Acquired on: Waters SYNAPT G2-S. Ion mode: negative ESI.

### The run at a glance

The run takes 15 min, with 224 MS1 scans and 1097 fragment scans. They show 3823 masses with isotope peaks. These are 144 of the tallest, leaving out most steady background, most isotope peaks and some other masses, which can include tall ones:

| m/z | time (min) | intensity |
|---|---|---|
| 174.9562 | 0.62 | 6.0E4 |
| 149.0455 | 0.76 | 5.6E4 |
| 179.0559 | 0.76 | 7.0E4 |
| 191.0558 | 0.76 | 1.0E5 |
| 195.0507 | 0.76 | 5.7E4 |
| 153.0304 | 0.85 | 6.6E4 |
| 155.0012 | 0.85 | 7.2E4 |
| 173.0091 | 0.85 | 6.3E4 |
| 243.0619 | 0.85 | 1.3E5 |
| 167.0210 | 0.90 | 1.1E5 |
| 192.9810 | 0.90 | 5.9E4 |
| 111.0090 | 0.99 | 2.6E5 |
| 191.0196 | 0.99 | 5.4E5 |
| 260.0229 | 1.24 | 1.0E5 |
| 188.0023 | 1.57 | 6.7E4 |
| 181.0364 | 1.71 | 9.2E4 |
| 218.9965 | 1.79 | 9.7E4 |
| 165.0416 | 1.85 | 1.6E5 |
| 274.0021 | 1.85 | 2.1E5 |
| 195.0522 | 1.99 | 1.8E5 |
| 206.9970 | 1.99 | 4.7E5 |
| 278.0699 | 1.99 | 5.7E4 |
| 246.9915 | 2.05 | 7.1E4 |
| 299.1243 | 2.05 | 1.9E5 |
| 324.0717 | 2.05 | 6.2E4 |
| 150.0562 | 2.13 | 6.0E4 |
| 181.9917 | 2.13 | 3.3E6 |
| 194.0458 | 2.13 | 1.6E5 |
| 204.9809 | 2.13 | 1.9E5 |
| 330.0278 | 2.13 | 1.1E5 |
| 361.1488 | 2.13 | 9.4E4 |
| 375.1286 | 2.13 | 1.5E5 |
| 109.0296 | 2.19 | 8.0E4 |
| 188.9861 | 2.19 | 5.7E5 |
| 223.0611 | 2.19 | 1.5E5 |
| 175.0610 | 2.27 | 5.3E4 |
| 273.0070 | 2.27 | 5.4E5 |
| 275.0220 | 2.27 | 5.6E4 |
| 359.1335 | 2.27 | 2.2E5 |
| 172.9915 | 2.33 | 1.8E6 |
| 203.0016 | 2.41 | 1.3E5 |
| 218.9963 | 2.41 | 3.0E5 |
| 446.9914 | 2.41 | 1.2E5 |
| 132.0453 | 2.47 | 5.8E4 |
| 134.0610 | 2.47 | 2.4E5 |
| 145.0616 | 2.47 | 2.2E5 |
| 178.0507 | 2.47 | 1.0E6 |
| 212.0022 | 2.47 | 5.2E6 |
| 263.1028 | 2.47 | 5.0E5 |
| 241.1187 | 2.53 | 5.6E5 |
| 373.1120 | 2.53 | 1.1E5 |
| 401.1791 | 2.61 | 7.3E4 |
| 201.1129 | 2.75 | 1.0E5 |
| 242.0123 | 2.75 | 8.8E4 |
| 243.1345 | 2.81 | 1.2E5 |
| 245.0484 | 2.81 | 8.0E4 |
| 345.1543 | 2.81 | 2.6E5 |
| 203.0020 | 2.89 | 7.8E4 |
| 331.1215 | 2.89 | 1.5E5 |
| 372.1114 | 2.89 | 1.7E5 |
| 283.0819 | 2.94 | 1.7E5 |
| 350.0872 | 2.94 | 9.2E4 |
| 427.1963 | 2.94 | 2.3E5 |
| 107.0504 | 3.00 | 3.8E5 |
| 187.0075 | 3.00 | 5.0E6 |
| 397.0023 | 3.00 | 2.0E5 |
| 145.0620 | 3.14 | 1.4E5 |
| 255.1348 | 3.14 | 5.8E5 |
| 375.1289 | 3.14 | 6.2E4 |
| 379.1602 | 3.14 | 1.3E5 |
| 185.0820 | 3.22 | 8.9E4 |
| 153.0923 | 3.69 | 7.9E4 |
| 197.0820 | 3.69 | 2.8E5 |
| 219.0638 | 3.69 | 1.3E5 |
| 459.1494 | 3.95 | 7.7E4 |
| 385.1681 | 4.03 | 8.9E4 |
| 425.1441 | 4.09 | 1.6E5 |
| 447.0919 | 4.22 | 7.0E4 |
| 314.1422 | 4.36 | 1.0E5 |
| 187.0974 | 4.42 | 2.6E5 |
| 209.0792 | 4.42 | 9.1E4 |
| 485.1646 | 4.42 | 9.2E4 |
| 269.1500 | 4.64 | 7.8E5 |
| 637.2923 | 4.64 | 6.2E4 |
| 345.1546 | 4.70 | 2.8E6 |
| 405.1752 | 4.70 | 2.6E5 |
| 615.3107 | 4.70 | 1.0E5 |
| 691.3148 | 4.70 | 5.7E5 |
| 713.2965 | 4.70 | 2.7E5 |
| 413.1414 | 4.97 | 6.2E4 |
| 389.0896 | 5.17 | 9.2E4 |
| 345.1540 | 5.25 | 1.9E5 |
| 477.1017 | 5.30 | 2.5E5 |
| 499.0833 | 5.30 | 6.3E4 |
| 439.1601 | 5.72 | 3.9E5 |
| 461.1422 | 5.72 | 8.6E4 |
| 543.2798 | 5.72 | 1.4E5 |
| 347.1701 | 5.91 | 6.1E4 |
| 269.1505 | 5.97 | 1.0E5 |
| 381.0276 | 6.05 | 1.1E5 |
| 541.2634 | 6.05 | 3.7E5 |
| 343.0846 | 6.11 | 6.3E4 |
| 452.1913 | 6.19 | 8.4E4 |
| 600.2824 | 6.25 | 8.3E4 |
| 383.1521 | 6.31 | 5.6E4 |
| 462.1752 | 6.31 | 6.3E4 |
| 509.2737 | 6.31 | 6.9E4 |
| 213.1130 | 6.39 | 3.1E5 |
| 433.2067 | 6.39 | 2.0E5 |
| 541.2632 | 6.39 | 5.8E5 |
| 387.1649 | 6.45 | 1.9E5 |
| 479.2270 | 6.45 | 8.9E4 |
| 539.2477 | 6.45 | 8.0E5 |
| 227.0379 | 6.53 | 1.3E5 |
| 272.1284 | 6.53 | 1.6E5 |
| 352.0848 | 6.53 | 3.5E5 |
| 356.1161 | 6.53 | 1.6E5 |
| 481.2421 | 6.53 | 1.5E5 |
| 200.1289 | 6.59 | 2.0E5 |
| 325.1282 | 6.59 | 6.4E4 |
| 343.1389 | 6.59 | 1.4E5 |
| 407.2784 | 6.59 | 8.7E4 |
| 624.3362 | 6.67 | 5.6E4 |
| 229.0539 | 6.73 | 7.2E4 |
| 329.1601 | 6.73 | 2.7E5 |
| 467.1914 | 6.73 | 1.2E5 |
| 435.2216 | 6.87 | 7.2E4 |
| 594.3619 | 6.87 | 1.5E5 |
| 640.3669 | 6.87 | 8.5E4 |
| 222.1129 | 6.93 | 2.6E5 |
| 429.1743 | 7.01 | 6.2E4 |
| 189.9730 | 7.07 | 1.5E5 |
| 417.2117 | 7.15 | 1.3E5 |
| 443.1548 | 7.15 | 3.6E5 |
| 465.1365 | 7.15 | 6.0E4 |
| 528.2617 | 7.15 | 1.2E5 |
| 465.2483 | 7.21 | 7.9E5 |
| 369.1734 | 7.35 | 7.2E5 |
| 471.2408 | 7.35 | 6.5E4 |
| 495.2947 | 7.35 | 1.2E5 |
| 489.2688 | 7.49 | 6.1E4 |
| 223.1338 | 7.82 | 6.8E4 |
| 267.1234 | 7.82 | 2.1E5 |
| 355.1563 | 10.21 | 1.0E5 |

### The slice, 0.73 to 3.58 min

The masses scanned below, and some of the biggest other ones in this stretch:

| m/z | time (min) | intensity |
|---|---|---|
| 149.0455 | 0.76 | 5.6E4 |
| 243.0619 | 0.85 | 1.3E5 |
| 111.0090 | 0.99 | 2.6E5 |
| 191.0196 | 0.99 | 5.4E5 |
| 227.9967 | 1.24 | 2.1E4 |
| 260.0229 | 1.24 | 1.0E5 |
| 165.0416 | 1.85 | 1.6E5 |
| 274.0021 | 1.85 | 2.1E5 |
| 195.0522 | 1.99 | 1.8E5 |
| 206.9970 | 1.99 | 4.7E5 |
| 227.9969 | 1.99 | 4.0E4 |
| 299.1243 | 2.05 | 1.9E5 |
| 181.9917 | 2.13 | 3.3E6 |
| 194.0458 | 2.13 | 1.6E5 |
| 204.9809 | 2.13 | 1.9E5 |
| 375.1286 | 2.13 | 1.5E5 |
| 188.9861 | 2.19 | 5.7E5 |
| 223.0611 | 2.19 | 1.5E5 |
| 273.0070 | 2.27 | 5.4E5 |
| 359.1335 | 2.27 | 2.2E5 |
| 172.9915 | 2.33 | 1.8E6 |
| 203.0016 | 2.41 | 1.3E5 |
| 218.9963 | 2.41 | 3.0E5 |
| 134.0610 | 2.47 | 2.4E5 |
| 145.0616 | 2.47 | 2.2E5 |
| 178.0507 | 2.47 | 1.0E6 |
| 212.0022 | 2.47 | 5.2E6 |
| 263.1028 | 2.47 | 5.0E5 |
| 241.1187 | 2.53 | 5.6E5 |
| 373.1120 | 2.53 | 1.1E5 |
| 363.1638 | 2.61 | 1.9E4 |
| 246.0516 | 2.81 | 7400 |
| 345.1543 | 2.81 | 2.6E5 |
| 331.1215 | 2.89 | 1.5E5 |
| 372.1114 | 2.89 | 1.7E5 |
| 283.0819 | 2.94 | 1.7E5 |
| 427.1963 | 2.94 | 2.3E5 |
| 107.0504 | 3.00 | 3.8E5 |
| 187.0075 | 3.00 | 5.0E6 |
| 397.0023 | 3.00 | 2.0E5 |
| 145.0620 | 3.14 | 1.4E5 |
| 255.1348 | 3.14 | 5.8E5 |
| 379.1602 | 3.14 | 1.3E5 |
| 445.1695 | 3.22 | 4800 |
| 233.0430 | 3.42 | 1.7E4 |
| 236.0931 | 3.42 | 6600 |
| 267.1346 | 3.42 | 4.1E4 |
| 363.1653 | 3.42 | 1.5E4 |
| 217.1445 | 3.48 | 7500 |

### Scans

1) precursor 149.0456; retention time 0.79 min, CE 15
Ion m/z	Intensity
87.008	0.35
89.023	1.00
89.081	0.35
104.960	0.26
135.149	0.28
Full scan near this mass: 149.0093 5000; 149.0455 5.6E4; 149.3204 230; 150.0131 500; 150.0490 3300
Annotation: Ion formula C5H9O5-; adduct and structure open.
Assigned peaks:
  87.008 = C3H3O3-
  89.023 = C3H5O3-

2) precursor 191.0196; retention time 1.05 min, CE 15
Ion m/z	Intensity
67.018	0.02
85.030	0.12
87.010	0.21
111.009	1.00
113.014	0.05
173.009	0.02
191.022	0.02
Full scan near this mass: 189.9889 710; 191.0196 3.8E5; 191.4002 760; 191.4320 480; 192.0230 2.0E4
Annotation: Ion formula C6H7O7-; adduct and structure open. Likely class: Carboxylic acids and derivatives.
Assigned peaks:
  85.030 = C4H5O2-
  87.010 = C3H3O3-
  111.009 = C5H3O3-

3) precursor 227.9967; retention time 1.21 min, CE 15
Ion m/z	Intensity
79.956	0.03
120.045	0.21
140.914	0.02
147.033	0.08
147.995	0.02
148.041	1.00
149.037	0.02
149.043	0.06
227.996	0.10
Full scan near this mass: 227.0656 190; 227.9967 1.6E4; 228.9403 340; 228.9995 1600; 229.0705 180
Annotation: Ion C8H6NO5S-, likely [M-H]- of C8H7NO5S; structure open.
Assigned peaks:
  120.045 = C7H6NO-
  148.041 = C8H6NO2-
  227.996 = C8H6NO5S- (precursor)
Chance of each structure for C8H7NO5S [M-H]-:
  (2-oxo-1,3-dihydroindol-5-yl) hydrogen sulfate, O=C1Cc2cc(OS(=O)(=O)O)ccc2N1 0.22
  (5-hydroxy-1H-indol-6-yl) hydrogen sulfate, O=S(=O)(O)Oc1cc2[nH]ccc2cc1O 0.07
  O=C1Cc2ccc(OS(=O)(=O)O)cc2N1 (in silico) 0.04
  other 0.67

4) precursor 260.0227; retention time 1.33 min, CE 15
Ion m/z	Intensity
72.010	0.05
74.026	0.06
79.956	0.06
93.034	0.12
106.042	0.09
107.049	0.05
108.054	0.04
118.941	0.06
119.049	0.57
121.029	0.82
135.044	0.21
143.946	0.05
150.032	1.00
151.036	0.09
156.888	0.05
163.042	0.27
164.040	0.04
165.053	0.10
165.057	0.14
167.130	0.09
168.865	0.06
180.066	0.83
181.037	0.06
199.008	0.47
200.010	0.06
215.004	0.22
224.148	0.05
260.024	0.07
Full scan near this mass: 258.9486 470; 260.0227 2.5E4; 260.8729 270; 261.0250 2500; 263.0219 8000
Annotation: Ion formula C9H10NO6S-; adduct and structure open. Likely class: Carboxylic acids and derivatives.
Assigned peaks:
  72.010 = C2H2NO2-
  74.026 = C2H4NO2-
  93.034 = C6H5O-
  107.049 = C7H7O-
  119.049 = C8H7O-
  121.029 = C7H5O2-
  163.042 = C9H7O3-
  180.066 = C9H10NO3-
  199.008 = C8H7O4S-
  215.004 = C8H7O5S-
  260.024 = C9H10NO6S- (precursor)

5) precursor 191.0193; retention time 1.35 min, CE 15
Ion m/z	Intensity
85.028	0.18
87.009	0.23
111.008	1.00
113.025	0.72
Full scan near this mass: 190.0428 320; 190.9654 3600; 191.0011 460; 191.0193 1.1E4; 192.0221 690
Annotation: Ion C6H7O7-, likely [M-H]- of C6H8O7; structure open.
Assigned peaks:
  87.009 = C3H3O3-
  111.008 = C5H3O3-
  113.025 = C5H5O3-
Chance of each structure for C6H8O7 [M-H]-:
  Citric acid, O=C(O)CC(O)(CC(=O)O)C(=O)O 0.32
  2-(dioxiran-3-ylmethyl)-2-hydroxybutanedioic acid, O=C(O)CC(O)(CC1OO1)C(=O)O 0.11
  2-(1-hydroperoxyethenyl)-2-hydroxybutanedioic acid, C=C(OO)C(O)(CC(=O)O)C(=O)O 0.05
  other 0.52

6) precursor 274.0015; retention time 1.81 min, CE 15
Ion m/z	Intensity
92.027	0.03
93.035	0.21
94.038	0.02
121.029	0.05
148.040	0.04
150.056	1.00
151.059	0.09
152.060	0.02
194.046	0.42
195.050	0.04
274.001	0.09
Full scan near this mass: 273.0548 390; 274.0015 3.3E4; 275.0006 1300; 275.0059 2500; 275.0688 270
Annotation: [M-H]-, C9H9NO7S, c1ccc(OS(=O)(=O)O)cc1C(=O)NCC(=O)O, 4-Hydroxyhippuric acid sulfate [level 2]. Compound class: Organic acids and derivatives / Carboxylic acids and derivatives.
Assigned peaks:
  93.035 = C6H5O-
  121.029 = C7H5O2-
  148.040 = C8H6NO2-
  150.056 = C8H8NO2-
  194.046 = C9H8NO4- from *Oc1cccc(C(=O)NCC(=O)O)c1
  274.001 = C9H8NO7S- (precursor)

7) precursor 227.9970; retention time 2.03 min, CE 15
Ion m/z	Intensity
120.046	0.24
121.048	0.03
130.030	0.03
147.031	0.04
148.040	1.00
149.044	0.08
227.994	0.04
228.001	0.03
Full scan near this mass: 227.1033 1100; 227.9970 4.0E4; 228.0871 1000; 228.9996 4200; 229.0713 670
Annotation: Ion C8H6NO5S-, likely [M-H]- of C8H7NO5S; structure open.
Assigned peaks:
  120.046 = C7H6NO-
  148.040 = C8H6NO2-
Chance of each structure for C8H7NO5S [M-H]-:
  (2-oxo-1,3-dihydroindol-5-yl) hydrogen sulfate, O=C1Cc2cc(OS(=O)(=O)O)ccc2N1 0.22
  (5-hydroxy-1H-indol-6-yl) hydrogen sulfate, O=S(=O)(O)Oc1cc2[nH]ccc2cc1O 0.07
  O=C1Cc2ccc(OS(=O)(=O)O)cc2N1 (in silico) 0.04
  other 0.67

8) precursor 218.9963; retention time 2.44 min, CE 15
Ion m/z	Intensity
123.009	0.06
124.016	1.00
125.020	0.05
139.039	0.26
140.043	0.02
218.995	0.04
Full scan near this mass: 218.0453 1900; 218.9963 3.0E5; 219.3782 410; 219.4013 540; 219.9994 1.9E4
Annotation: Ion C7H7O6S-, likely [M-H]- of C7H8O6S; structure open. Likely class: Organic sulfuric acids and derivatives.
Assigned peaks:
  139.039 = C7H7O3-
  218.995 = C7H7O6S- (precursor)
Chance of each structure for C7H8O6S [M-H]-:
  Methylpyrogallol sulfate 1, COc1cccc(O)c1OS(=O)(=O)O 0.09
  Methylpyrogallol sulfate 2, COc1cccc(OS(=O)(=O)O)c1O 0.07
  2-methylpyrogallol sulfate, COc1c(O)cccc1OS(=O)(=O)O 0.04
  other 0.80

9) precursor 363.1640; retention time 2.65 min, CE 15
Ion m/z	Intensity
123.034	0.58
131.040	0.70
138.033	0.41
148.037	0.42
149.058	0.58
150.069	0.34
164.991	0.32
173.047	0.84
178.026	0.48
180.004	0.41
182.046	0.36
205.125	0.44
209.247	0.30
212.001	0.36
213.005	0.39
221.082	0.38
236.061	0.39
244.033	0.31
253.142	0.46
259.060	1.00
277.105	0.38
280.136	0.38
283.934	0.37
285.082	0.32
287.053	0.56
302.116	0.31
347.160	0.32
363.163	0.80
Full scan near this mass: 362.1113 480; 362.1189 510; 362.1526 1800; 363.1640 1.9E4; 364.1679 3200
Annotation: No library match. No formula scored well.

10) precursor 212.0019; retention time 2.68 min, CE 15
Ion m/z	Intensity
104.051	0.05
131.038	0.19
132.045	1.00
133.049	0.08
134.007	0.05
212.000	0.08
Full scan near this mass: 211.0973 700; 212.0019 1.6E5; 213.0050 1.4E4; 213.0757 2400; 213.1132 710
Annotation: Ion formula C8H6NO4S-; adduct and structure open.
Assigned peaks:
  104.051 = C7H6N-
  132.045 = C8H6NO-
  134.007 = C7H4NS-
  212.000 = C8H6NO4S- (precursor)

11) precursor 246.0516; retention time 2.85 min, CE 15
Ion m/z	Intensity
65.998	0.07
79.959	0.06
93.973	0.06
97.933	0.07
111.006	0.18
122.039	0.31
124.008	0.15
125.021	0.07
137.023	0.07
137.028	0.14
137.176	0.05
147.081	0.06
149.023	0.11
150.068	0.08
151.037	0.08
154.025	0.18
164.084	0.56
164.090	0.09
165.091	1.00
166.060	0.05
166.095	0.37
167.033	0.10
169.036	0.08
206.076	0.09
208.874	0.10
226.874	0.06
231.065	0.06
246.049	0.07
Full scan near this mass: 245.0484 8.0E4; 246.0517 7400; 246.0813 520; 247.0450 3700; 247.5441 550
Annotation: Tentative composition C10H13O5S-. The selected precursor is its M+1 isotope peak.

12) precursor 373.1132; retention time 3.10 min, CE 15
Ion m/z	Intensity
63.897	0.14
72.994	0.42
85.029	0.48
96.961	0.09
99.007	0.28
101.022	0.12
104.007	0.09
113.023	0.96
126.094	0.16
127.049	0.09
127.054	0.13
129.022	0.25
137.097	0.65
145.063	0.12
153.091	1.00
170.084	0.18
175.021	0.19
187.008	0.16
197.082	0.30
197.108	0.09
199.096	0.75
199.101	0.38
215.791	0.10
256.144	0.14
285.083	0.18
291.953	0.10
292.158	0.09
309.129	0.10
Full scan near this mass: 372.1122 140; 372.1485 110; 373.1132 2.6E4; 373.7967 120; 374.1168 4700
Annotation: Ion formula C16H21O10-; adduct and structure open.
Assigned peaks:
  72.994 = C2HO3-
  85.029 = C4H5O2-
  99.007 = C4H3O3-
  113.023 = C5H5O3-
  127.054 = C10H7-
  137.097 = C9H13O-
  153.091 = C9H13O2-
  197.082 = C10H13O4-
  199.096 = C10H15O4-
  285.083 = C9H17O10-

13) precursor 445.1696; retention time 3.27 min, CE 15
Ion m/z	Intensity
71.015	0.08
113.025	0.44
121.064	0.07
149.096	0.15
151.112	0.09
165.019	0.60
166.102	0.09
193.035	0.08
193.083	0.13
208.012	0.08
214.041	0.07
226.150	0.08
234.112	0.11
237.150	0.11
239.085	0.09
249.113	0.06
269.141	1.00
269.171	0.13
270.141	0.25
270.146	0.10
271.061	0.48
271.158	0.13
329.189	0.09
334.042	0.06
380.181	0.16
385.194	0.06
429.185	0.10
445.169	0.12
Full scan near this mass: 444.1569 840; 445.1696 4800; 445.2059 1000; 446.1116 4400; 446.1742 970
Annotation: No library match. No formula scored well.

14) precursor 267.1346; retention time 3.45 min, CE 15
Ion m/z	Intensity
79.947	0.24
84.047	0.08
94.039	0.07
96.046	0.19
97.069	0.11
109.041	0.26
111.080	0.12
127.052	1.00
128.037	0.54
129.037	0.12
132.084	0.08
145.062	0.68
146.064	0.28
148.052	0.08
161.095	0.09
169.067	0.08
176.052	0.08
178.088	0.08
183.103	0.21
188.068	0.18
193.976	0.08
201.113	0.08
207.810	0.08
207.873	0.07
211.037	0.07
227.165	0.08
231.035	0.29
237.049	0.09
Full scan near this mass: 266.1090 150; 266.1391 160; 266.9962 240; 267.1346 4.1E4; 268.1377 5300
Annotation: Tentative composition C13H19N2O4-. Likely class: Carboxylic acids and derivatives.
Assigned peaks:
  96.046 = C5H6NO-
  109.041 = C5H5N2O-
  111.080 = C7H11O-
  127.052 = C5H7N2O2-
  128.037 = C5H6NO3-
  145.062 = C5H9N2O3-
  169.067 = C12H9O-
  178.088 = C10H12NO2-
  183.103 = C10H15O3-
  201.113 = C10H17O4-

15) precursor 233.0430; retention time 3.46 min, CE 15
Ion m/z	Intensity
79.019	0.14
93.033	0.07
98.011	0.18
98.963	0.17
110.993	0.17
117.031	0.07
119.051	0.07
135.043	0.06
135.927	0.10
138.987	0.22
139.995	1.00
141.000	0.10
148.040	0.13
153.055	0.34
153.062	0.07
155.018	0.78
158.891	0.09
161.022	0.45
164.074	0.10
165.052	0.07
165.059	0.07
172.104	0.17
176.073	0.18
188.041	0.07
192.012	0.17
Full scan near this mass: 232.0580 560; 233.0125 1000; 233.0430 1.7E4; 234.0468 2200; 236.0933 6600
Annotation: Tentative composition C10H10NaO5-. This ion alone may not settle the call. Some main peaks are unassigned, so the spectrum may be mixed.

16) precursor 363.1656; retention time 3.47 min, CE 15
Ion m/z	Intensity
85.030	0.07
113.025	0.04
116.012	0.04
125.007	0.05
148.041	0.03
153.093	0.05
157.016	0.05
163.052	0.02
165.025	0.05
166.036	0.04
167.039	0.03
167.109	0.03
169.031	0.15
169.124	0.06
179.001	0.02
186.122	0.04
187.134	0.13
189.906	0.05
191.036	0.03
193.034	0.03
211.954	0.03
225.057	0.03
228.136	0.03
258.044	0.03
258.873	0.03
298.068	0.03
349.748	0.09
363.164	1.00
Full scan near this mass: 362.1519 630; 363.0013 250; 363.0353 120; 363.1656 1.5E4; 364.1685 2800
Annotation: Tentative composition C16H27O9-.

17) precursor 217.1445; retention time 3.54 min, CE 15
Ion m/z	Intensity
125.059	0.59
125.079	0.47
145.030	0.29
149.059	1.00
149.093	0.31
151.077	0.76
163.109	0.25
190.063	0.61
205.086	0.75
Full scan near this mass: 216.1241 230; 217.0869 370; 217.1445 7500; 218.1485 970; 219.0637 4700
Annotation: Tentative composition C11H21O4-. Some main peaks are unassigned, so the spectrum may be mixed.

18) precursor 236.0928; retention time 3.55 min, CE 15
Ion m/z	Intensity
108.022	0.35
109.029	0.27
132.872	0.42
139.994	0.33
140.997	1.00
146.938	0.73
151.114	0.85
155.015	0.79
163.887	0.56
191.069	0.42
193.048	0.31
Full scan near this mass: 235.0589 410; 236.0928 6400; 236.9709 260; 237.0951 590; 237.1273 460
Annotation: Ion formula C12H14NO4-; adduct and structure open. A better scan would help confirm this. Some main peaks are unassigned, so the spectrum may be mixed.

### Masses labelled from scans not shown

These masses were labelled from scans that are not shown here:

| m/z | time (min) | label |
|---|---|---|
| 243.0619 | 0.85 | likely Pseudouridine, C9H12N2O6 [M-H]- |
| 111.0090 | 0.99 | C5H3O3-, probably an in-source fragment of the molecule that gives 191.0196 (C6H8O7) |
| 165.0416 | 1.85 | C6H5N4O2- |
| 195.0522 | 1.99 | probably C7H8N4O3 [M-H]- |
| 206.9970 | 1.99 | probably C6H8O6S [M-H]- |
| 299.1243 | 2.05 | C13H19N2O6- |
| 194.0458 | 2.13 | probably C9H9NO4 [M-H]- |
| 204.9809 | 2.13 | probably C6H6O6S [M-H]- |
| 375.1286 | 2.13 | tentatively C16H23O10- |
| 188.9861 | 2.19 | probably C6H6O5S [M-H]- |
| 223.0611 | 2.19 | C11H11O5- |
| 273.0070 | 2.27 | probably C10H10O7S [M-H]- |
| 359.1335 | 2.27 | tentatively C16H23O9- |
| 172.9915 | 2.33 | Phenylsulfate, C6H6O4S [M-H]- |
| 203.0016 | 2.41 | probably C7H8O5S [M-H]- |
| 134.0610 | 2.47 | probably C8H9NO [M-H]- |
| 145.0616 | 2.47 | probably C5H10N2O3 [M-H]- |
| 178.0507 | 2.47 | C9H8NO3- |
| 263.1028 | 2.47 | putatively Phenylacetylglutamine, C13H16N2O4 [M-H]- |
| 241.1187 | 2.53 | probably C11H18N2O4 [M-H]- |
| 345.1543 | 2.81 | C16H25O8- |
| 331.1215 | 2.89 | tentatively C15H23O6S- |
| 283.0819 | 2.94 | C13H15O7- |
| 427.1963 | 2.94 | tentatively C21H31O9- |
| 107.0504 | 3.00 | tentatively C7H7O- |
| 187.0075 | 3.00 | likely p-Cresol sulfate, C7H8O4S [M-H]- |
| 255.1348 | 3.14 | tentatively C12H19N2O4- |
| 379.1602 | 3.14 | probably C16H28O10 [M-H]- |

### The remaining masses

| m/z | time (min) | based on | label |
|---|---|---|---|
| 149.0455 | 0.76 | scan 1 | C5H9O5- |
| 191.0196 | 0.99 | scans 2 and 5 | probably C6H8O7 [M-H]- |
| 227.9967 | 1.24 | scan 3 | probably C8H7NO5S [M-H]- |
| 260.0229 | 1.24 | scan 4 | C9H10NO6S- |
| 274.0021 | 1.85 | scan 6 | putatively 4-Hydroxyhippuric acid sulfate, C9H9NO7S [M-H]- |
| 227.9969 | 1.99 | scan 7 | probably C8H7NO5S [M-H]- |
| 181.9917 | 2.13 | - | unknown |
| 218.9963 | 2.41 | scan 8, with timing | probably [M+HCOO]- of the molecule that gives 172.9915 (Phenylsulfate) |
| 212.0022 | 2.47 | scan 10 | C8H6NO4S- |
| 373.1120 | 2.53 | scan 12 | C16H21O10- |
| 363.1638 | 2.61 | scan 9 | unknown |
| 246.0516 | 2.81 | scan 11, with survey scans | probably an isotope peak of 245.0484 |
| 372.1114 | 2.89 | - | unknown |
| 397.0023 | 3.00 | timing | probably [2M+Na-2H]- of the molecule that gives 187.0075 (likely p-Cresol sulfate) |
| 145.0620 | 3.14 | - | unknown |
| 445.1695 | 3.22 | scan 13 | unknown |
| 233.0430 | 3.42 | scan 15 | tentatively C10H10NaO5- (the spectrum may be mixed) |
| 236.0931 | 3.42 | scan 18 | probably C12H14NO4- (the spectrum may be mixed) |
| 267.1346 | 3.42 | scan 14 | tentatively C13H19N2O4- |
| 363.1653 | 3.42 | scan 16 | tentatively C16H27O9- |
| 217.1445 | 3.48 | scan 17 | tentatively C11H21O4- (the spectrum may be mixed) |

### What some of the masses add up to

- At 0.99 min, 2 masses probably come from one molecule, C6H8O7: 191.0196 [M-H]- and 111.0090 fragment.
- At 2.33 min, 2 masses probably come from one molecule, Phenylsulfate (C6H6O4S): 172.9915 [M-H]- and 218.9963 [M+HCOO]-.
- At 3.00 min, 2 masses probably come from one molecule, likely p-Cresol sulfate (C7H8O4S): 187.0075 [M-H]- and 397.0023 [2M+Na-2H]-.